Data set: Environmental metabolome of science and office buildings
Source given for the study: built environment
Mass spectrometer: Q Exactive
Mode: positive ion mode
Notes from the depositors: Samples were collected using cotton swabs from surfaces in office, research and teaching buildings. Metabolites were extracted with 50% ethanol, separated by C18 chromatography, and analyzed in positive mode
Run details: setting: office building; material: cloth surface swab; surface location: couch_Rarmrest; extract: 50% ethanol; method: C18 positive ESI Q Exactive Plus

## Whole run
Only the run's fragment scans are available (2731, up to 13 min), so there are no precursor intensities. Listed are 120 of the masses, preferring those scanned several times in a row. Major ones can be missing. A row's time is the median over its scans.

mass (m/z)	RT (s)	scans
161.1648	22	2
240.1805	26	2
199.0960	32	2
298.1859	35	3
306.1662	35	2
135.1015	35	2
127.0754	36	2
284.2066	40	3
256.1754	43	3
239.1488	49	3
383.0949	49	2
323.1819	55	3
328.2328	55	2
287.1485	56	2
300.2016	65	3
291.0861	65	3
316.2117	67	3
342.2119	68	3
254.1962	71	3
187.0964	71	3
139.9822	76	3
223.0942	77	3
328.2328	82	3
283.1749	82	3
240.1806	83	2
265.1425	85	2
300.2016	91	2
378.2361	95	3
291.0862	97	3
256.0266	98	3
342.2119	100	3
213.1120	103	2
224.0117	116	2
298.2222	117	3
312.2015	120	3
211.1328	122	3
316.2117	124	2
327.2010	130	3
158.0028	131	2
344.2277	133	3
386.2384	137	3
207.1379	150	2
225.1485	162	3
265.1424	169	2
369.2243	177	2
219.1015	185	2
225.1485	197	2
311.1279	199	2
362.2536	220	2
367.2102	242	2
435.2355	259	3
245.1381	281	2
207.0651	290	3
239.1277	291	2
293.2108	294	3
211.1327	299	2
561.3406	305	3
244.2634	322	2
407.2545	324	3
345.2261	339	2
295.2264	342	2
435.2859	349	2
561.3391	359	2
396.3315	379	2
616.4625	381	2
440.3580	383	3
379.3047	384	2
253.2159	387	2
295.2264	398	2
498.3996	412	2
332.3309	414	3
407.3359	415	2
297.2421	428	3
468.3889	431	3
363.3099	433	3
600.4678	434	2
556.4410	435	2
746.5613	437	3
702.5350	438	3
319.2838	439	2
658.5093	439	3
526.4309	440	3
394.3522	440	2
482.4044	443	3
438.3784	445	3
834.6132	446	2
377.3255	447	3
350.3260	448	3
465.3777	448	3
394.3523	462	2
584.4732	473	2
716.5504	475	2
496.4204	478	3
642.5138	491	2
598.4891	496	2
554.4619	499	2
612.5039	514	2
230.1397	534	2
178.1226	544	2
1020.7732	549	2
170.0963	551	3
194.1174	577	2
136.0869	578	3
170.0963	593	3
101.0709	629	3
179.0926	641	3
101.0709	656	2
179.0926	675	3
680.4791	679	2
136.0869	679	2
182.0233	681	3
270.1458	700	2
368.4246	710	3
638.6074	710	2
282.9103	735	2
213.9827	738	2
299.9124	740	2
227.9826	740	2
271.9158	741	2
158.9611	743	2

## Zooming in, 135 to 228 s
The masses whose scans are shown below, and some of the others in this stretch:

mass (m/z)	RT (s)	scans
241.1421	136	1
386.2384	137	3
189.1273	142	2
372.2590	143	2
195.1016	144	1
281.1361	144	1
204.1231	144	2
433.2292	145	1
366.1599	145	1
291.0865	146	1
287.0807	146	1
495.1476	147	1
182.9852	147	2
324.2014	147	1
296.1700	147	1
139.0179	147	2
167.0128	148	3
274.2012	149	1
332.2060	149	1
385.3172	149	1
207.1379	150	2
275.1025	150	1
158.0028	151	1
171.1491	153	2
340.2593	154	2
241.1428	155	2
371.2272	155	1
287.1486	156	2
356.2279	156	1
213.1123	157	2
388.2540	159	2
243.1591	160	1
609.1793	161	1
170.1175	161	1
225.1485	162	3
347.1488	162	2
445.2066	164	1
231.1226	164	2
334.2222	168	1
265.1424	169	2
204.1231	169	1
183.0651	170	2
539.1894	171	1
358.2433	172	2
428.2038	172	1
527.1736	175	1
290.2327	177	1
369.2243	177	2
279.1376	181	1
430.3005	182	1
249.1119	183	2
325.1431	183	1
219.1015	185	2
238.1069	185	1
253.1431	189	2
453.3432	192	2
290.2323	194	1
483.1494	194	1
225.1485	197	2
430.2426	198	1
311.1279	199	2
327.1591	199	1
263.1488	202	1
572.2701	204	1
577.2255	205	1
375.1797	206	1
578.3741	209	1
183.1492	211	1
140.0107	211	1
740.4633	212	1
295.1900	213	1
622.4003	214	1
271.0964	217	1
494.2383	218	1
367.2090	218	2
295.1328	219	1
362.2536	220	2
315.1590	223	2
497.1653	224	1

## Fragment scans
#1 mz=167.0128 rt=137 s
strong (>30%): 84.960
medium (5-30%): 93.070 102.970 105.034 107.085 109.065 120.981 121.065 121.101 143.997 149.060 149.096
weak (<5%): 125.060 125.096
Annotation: Likely inorganic or metal-containing ion. A better scan would help confirm this.

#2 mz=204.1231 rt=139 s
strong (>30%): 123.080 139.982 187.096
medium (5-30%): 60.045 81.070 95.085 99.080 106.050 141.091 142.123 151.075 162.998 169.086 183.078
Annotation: Likely formula C9H14O4 ([M+NH4]+, ion C9H18NO4+).
Peak formulas, by exact mass: 187.096: C9H15O4+ (loss of NH3); 169.086: C9H13O3+ (loss of H2O + NH3); 151.075: C9H11O2+ (loss of 2 H2O + NH3); 141.091: C8H13O2+ (loss of CH5NO2); 123.080: C8H11O+; 99.080: C6H11O+; 95.085: C7H11+; 81.070: C6H9+

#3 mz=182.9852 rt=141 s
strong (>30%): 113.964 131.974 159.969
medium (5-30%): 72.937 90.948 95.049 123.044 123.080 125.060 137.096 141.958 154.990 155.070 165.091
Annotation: Likely iron adduct ion: FeC5H7N2O2+. A better scan would help confirm this.

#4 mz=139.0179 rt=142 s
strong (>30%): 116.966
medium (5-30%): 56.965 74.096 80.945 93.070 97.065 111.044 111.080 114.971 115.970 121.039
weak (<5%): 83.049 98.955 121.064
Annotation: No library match. No formula scored well.

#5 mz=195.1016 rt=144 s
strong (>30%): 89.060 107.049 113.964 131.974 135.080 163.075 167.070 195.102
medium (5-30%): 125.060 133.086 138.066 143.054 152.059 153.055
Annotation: Likely formula C11H14O3 ([M+H]+, ion C11H15O3+).
Peak formulas, by exact mass: 195.102: precursor; 167.070: C9H11O3+ (loss of C2H4); 163.075: C10H11O2+ (loss of CH4O); 153.055: C8H9O3+ (loss of C3H6); 135.080: C9H11O+ (loss of C2H4O2); 125.060: C7H9O2+ (loss of C4H6O); 107.049: C7H7O+ (loss of C4H8O2)

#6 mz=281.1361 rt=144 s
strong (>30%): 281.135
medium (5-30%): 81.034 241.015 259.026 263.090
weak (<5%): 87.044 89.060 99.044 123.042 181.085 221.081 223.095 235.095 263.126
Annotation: Tentative composition C13H22NaO5+. Possibly formed in the source.
Peak formulas, by exact mass: 281.135: precursor; 263.126: C13H20NaO4+ (loss of H2O); 223.095: C10H16NaO4+ (loss of C3H6O); 181.085: C10H13O3+; 123.042: C5H8NaO2+; 99.044: C5H7O2+; 89.060: C4H9O2+; 87.044: C4H7O2+; 81.034: C5H5O+

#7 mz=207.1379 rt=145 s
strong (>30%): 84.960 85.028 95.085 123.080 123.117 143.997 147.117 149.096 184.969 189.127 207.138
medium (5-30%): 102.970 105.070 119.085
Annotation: The ion is C13H19O2+.
Peak formulas, by exact mass: 207.138: precursor; 189.127: C13H17O+ (loss of H2O); 149.096: C10H13O+ (loss of C3H6O); 147.117: C11H15+ (loss of C2H4O2); 123.117: C9H15+ (loss of C4H4O2); 123.080: C8H11O+ (loss of C5H8O); 119.085: C9H11+ (loss of C4H8O2); 105.070: C8H9+; 95.085: C7H11+; 85.028: C4H5O2+

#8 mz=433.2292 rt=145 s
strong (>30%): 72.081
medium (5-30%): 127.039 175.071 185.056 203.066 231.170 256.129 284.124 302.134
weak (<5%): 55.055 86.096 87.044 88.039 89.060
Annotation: Likely formula C18H32N4O8 ([M+H]+, ion C18H33N4O8+).
Candidates for C18H32N4O8 [M+H]+, with the chance of each: CC(C)CC(NC(=O)C(NC(=O)C(CO)NC(=O)C(N)CC(=O)O)C(C)C)C(=O)O (in silico): 9%; CC(C)CC(NC(=O)C(NC(=O)C(CC(=O)O)NC(=O)C(N)CO)C(C)C)C(=O)O (in silico): 4%; none of these: 87%
Peak formulas, by exact mass: 302.134: C12H20N3O6+; 284.124: C12H18N3O5+; 256.129: C11H18N3O4+; 231.170: C11H23N2O3+; 203.066: C7H11N2O5+; 185.056: C7H9N2O4+; 175.071: C6H11N2O4+; 127.039: C6H7O3+; 72.081: C4H10N+

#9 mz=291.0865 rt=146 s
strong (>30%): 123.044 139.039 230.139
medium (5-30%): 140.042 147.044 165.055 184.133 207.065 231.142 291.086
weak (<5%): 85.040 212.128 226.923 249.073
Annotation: Likely epicatechin, Oc1cc(O)c2c(c1)OC(c1ccc(O)c(O)c1)C(O)C2 (C15H14O6, [M+H]+). Likely class: Flavonoids.
Candidates for C15H14O6 [M+H]+, with the chance of each: epicatechin, Oc1cc(O)c2c(c1)OC(c1ccc(O)c(O)c1)C(O)C2: 80%; none of these: 20%
Peak formulas, by exact mass: 291.086: precursor; 207.065: C11H11O4+ (loss of C4H4O2); 165.055: C9H9O3+; 147.044: C9H7O2+; 139.039: C7H7O3+; 123.044: C7H7O2+

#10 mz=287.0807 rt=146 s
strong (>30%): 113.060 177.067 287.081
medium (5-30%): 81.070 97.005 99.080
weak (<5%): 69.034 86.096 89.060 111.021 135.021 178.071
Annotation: Tentative composition C9H21O6P2+.
Candidates for C9H20O6P2 [M+H]+, with the chance of each: CCC1(COP(C)(=O)OC)COP(C)(=O)OC1: 24%; COP1(=O)OC(C)(P(=O)(OC)OC)CC1(C)C: 3%; none of these: 73%
Peak formulas, by exact mass: 287.081: precursor; 177.067: C7H14O3P+; 135.021: C4H8O3P+; 113.060: C6H9O2+; 99.080: C6H11O+; 97.005: CH6O3P+; 81.070: C6H9+

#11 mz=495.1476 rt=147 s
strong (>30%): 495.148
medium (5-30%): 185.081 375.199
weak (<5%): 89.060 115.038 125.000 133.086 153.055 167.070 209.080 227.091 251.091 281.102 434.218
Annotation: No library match. No formula scored well. Fragments with one fitting formula: 153.055 C8H9O3+, 133.086 C6H13O3+, 115.038 C5H7O3+, 89.060 C4H9O2+.

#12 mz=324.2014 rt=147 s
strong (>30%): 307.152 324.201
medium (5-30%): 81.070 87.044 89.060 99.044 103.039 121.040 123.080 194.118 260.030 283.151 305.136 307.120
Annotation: Tentative composition C14H30NO7+. Another ion of the same compound would help confirm this.
Peak formulas, by exact mass: 324.201: precursor; 194.118: C11H16NO2+; 123.080: C8H11O+; 103.039: C4H7O3+; 99.044: C5H7O2+; 89.060: C4H9O2+; 87.044: C4H7O2+; 81.070: C6H9+

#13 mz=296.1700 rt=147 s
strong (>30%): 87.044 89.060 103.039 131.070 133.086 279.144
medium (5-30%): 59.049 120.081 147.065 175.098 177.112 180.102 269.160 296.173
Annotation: Tentatively 1,4,7,10,13,16-hexaoxacyclooctadecan-2-one, O=C1COCCOCCOCCOCCOCCO1 (C12H22O7, [M+NH4]+).
Candidates for C12H22O7 [M+NH4]+, with the chance of each: 1,4,7,10,13,16-hexaoxacyclooctadecan-2-one, O=C1COCCOCCOCCOCCOCCO1: 63%; none of these: 37%
Peak formulas, by exact mass: 296.173: precursor; 279.144: C12H23O7+ (loss of NH3); 269.160: C11H25O7+ (loss of HCN); 180.102: C10H14NO2+; 177.112: C8H17O4+; 147.065: C6H11O4+; 133.086: C6H13O3+; 131.070: C6H11O3+; 103.039: C4H7O3+; 89.060: C4H9O2+; 87.044: C4H7O2+; 59.049: C3H7O+

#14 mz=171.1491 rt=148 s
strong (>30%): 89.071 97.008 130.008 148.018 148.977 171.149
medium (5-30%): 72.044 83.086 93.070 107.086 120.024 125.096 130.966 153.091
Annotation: Tentative composition C9H19N2O+. A better scan would help confirm this. Some main peaks are unassigned, so the spectrum may be mixed.

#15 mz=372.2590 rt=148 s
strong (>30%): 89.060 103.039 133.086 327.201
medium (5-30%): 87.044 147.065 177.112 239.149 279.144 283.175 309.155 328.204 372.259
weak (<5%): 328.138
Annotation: Likely formula C16H34O8 ([M+NH4]+, ion C16H38NO8+).
Candidates for C16H34O8 [M+NH4]+, with the chance of each: CCOCCOCCOCCOCCOCCOCCOCCO: 13%; none of these: 87%
Peak formulas, by exact mass: 372.259: precursor; 327.201: C14H31O8+ (loss of C2H7N); 283.175: C12H27O7+ (loss of C4H11NO); 239.149: C10H23O6+; 177.112: C8H17O4+; 147.065: C6H11O4+; 133.086: C6H13O3+; 103.039: C4H7O3+; 89.060: C4H9O2+; 87.044: C4H7O2+

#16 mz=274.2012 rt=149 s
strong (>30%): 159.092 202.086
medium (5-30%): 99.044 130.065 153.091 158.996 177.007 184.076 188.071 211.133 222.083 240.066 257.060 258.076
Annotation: Tentative composition C14H28NO4+. A better scan would help confirm this. Some main peaks are unassigned, so the spectrum may be mixed.

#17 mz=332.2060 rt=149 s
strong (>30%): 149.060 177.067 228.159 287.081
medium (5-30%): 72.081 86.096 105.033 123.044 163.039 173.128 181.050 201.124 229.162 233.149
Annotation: Tentative composition C16H30NO6+. A better scan would help confirm this. Some main peaks are unassigned, so the spectrum may be mixed.

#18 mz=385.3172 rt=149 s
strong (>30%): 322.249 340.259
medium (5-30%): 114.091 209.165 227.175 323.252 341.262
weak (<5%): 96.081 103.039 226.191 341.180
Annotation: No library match. Tentative formulas, best first: C20H41N4O3+ 0.66. Top candidate: [M+H]+ of C20H40N4O3. If C20H41N4O3+: assigned ions: 340.259 C18H34N3O3+, 322.249 C18H32N3O2+, 227.175 C12H23N2O2+, 209.165 C12H21N2O+, 114.091 C6H12NO+, 96.081 C6H10N+. Neutral losses: C2H7N to 340.259.

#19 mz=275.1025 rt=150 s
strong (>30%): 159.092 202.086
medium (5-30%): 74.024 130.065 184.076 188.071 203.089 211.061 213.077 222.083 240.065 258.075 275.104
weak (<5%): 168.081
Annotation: Likely formula C14H14N2O4 ([M+H]+, ion C14H15N2O4+).
Candidates for C14H14N2O4 [M+H]+, with the chance of each: CC1(C(=O)O)NC(C(=O)O)Cc2c1[nH]c1ccccc21: 15%; O=C(O)CC1NC(C(=O)O)Cc2c1[nH]c1ccccc21 (in silico): 11%; none of these: 74%
Peak formulas, by exact mass: 275.104: precursor; 258.075: C14H12NO4+ (loss of NH3); 240.065: C14H10NO3+ (loss of H2O + NH3); 202.086: C12H12NO2+ (loss of C2H3NO2); 188.071: C11H10NO2+ (loss of C3H5NO2); 184.076: C12H10NO+ (loss of C2H5NO3); 168.081: C12H10N+; 159.092: C10H11N2+; 130.065: C9H8N+; 74.024: C2H4NO2+

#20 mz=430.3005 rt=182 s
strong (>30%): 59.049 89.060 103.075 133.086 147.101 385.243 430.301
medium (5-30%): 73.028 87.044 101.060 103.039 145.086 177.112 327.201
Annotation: Likely formula C19H40O9 ([M+NH4]+, ion C19H44NO9+). Likely class: Organooxygen compounds.
Peak formulas, by exact mass: 430.301: precursor; 385.243: C17H37O9+ (loss of C2H7N); 327.201: C14H31O8+; 177.112: C8H17O4+; 147.101: C7H15O3+; 145.086: C7H13O3+; 133.086: C6H13O3+; 103.075: C5H11O2+; 103.039: C4H7O3+; 101.060: C5H9O2+; 89.060: C4H9O2+; 87.044: C4H7O2+; 73.028: C3H5O2+; 59.049: C3H7O+

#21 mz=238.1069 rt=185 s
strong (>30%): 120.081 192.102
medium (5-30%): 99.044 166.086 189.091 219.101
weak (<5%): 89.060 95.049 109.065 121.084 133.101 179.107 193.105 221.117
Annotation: The ion is C12H16NO4+. Likely class: Carboxylic acids and derivatives.
Peak formulas, by exact mass: 192.102: C11H14NO2+ (loss of CH2O2); 166.086: C9H12NO2+ (loss of C3H4O2); 133.101: C10H13+; 120.081: C8H10N+; 109.065: C7H9O+; 99.044: C5H7O2+; 95.049: C6H7O+; 89.060: C4H9O2+

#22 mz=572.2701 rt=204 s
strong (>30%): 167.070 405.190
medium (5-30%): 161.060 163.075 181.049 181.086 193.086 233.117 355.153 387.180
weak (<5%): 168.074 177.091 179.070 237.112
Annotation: [M+NH4]+ of C27H38O12; a weak lead is Ssioriside, COc1cc(CC(CO)C(COC2OCC(O)C(O)C2O)Cc2cc(OC)c(O)c(OC)c2)cc(OC)c1O or something close to it. Likely class: Lignan glycosides.
Peak formulas, by exact mass: 405.190: C22H29O7+; 237.112: C13H17O4+; 233.117: C14H17O3+; 193.086: C11H13O3+; 181.086: C10H13O3+; 181.049: C9H9O4+; 179.070: C10H11O3+; 177.091: C11H13O2+; 167.070: C9H11O3+; 163.075: C10H11O2+; 161.060: C10H9O2+

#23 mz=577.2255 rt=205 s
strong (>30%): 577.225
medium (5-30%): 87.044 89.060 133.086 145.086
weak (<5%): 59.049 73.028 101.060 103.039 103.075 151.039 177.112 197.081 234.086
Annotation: Elutes with scan 22, and the two masses fit one molecule, C27H38O12, as [M+NH4]+ there and [M+Na]+ here. The ion is then C27H38NaO12+.
Candidates for C27H38O12 [M+Na]+, with the chance of each: Ssioriside, COc1cc(CC(CO)C(COC2OCC(O)C(O)C2O)Cc2cc(OC)c(O)c(OC)c2)cc(OC)c1O: 38%; none of these: 62%
Peak formulas, by exact mass: 577.225: precursor; 234.086: C11H15NaO4+•; 197.081: C10H13O4+; 177.112: C8H17O4+; 151.039: C8H7O3+; 145.086: C7H13O3+; 133.086: C6H13O3+; 103.075: C5H11O2+; 103.039: C4H7O3+; 101.060: C5H9O2+; 89.060: C4H9O2+; 87.044: C4H7O2+; 73.028: C3H5O2+; 59.049: C3H7O+

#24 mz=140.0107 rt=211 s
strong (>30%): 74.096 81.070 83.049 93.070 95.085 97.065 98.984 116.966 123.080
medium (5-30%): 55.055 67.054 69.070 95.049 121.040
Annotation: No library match. No formula scored well.

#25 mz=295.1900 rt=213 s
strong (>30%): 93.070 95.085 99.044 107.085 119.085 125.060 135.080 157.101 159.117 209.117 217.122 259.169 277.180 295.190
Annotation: Likely formula C17H26O4 ([M+H]+, ion C17H27O4+).
Peak formulas, by exact mass: 295.190: precursor; 277.180: C17H25O3+ (loss of H2O); 259.169: C17H23O2+ (loss of 2 H2O); 217.122: C14H17O2+; 209.117: C12H17O3+ (loss of C5H10O); 159.117: C12H15+; 157.101: C12H13+; 135.080: C9H11O+; 125.060: C7H9O2+; 119.085: C9H11+; 107.085: C8H11+; 99.044: C5H7O2+; 95.085: C7H11+; 93.070: C7H9+

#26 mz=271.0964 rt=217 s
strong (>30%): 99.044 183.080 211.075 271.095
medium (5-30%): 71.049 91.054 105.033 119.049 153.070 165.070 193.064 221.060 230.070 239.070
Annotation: The ion is C16H15O4+. Likely class: Stilbenes.
Peak formulas, by exact mass: 271.095: precursor; 239.070: C15H11O3+ (loss of CH4O); 221.060: C15H9O2+; 211.075: C14H11O2+ (loss of C2H4O2); 193.064: C14H9O+ (loss of C2H6O3); 183.080: C13H11O+ (loss of C3H4O3); 165.070: C13H9+; 153.070: C12H9+; 119.049: C8H7O+; 105.033: C7H5O+; 99.044: C5H7O2+; 91.054: C7H7+; 71.049: C4H7O+

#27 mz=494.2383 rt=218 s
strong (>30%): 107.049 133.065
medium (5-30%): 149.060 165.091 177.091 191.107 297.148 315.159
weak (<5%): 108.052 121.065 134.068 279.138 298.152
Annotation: Putatively 1,7-bis(4-hydroxyphenyl)-5-[(2R,3R,4S,5S,6R)-3,4,5-trihydroxy-6-(hydroxymethyl)oxan-2-yl]oxyheptan-3-one (C25H32O9, [M+NH4]+): O=C(CCc1ccc(O)cc1)CC(CCc1ccc(O)cc1)OC1OC(CO)C(O)C(O)C1O Regioisomers cannot be ruled out by MS2. Belongs to Phenylpropanoids and polyketides > Diarylheptanoids.
Peak formulas, by exact mass: 315.159: C19H23O4+; 297.148: C19H21O3+; 191.107: C12H15O2+; 177.091: C11H13O2+; 165.091: C10H13O2+; 149.060: C9H9O2+; 133.065: C9H9O+; 121.065: C8H9O+; 107.049: C7H7O+

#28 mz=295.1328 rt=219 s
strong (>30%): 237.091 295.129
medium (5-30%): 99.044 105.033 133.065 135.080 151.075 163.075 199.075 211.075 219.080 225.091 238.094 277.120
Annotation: The ion is C19H19O3+.
Peak formulas, by exact mass: 295.129: precursor; 237.091: C16H13O2+ (loss of C3H6O); 225.091: C15H13O2+ (loss of C4H6O); 219.080: C16H11O+ (loss of C3H8O2); 211.075: C14H11O2+ (loss of C5H8O); 199.075: C13H11O2+ (loss of C6H8O); 163.075: C10H11O2+; 151.075: C9H11O2+; 135.080: C9H11O+; 133.065: C9H9O+; 105.033: C7H5O+; 99.044: C5H7O2+

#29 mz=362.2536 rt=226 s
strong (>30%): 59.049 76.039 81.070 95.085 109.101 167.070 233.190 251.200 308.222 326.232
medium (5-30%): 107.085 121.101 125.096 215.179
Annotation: Likely formula C18H35NO6 ([M+H]+, ion C18H36NO6+). Likely class: Carboxylic acids and derivatives.
Candidates for C18H35NO6 [M+H]+, with the chance of each: O=C(O)CNC(=O)CCCCCCCC(O)C(O)CCCCCCO (in silico): 18%; none of these: 82%
Peak formulas, by exact mass: 326.232: C18H32NO4+ (loss of 2 H2O); 308.222: C18H30NO3+ (loss of 3 H2O); 251.200: C16H27O2+; 233.190: C16H25O+; 215.179: C16H23+; 167.070: C9H11O3+; 125.096: C8H13O+; 121.101: C9H13+; 109.101: C8H13+; 107.085: C8H11+; 95.085: C7H11+; 81.070: C6H9+; 76.039: C2H6NO2+; 59.049: C3H7O+

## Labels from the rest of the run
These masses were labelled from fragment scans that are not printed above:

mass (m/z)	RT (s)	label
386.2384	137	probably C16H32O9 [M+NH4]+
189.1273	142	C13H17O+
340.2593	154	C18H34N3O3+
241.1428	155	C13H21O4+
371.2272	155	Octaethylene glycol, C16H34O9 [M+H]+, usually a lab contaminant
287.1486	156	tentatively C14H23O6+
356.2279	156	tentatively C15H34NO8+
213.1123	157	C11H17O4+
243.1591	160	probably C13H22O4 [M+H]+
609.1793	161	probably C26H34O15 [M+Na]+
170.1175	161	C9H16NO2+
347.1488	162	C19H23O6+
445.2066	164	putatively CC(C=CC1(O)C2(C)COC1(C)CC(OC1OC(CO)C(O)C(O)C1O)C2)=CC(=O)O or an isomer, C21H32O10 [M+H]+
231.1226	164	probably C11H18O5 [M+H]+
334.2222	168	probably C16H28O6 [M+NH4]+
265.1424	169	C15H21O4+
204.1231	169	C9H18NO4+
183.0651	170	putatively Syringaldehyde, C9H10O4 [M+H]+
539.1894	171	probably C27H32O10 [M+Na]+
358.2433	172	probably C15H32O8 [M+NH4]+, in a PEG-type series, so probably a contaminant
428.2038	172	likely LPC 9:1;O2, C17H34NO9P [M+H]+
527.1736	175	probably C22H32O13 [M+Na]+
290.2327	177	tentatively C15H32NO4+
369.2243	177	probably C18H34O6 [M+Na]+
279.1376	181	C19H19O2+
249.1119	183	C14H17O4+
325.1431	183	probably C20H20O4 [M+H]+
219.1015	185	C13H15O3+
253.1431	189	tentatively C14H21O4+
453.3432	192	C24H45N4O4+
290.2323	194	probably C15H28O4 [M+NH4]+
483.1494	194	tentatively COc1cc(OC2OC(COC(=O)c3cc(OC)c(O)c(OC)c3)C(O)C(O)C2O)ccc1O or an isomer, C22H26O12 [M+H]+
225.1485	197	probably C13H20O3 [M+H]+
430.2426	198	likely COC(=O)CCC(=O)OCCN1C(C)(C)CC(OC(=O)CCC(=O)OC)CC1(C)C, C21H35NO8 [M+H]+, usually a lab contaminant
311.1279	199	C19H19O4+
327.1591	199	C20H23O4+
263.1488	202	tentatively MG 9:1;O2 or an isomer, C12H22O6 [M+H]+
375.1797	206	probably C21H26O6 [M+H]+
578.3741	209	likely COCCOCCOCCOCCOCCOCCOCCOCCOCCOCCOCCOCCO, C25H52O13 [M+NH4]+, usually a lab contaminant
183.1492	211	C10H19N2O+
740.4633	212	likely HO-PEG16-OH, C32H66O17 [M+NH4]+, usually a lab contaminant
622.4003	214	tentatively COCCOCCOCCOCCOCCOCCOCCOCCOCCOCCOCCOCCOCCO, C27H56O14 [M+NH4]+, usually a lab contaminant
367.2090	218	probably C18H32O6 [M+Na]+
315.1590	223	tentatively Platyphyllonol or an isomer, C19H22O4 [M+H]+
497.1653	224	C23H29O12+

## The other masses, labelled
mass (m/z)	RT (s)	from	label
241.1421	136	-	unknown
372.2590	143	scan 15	probably C16H34O8 [M+NH4]+, in a PEG-type series, so probably a contaminant
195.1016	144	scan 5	probably C11H14O3 [M+H]+
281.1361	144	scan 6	tentatively C13H22NaO5+
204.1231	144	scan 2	probably C9H14O4 [M+NH4]+
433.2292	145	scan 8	probably C18H32N4O8 [M+H]+
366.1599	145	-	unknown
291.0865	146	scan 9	likely epicatechin, C15H14O6 [M+H]+
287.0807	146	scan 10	tentatively C9H21O6P2+
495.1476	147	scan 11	unknown
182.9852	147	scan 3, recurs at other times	probably an iron adduct ion (perhaps background, or a peak's tail)
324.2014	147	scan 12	tentatively C14H30NO7+
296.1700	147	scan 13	tentatively 1,4,7,10,13,16-hexaoxacyclooctadecan-2-one, C12H22O7 [M+NH4]+, usually a lab contaminant
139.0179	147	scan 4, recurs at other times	unknown (perhaps background, or a peak's tail)
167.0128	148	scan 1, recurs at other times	probably an inorganic or metal-containing ion (perhaps background, or a peak's tail)
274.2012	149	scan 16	tentatively C14H28NO4+ (the spectrum may be mixed)
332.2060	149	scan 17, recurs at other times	tentatively C16H30NO6+ (the spectrum may be mixed) (perhaps background, or a peak's tail)
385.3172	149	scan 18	unknown
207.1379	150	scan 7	C13H19O2+
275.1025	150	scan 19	probably C14H14N2O4 [M+H]+
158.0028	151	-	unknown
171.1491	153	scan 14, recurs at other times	tentatively C9H19N2O+ (the spectrum may be mixed) (perhaps background, or a peak's tail)
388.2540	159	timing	probably [M+NH4]+ of the molecule that gives 371.2272 (Octaethylene glycol), usually a lab contaminant
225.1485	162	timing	probably [M+H-H2O]+ of the molecule that gives 243.1591 (C13H22O4)
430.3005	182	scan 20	probably C19H40O9 [M+NH4]+
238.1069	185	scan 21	C12H16NO4+
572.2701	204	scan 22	tentatively Ssioriside or an isomer, C27H38O12 [M+NH4]+
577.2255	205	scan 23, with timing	probably [M+Na]+ of the molecule that gives 572.2701 (tentatively Ssioriside or an isomer)
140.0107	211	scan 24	unknown
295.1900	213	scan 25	probably C17H26O4 [M+H]+
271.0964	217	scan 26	C16H15O4+
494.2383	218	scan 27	putatively 1,7-bis(4-hydroxyphenyl)-5-[(2R,3R,4S,5S,6R)-3,4,5-trihydroxy-6-(hydroxymethyl)oxan-2-yl]oxyheptan-3-one or an isomer, C25H32O9 [M+NH4]+
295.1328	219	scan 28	C19H19O3+
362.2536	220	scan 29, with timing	probably [M+NH4]+ of the molecule that gives 367.2090 (C18H32O6)

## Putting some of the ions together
- At 155 s, 2 masses probably come from one molecule, Octaethylene glycol (C16H34O9), usually a lab contaminant: 371.2272 [M+H]+ and 388.2540 [M+NH4]+.
- At 160 s, 2 masses probably come from one molecule, C13H22O4: 243.1591 [M+H]+ and 225.1485 [M+H-H2O]+.
- At 204 s, 2 masses probably come from one molecule, tentatively Ssioriside or an isomer (C27H38O12): 572.2701 [M+NH4]+ and 577.2255 [M+Na]+.
- At 218 s, 2 masses probably come from one molecule, C18H32O6: 367.2090 [M+Na]+ and 362.2536 [M+NH4]+.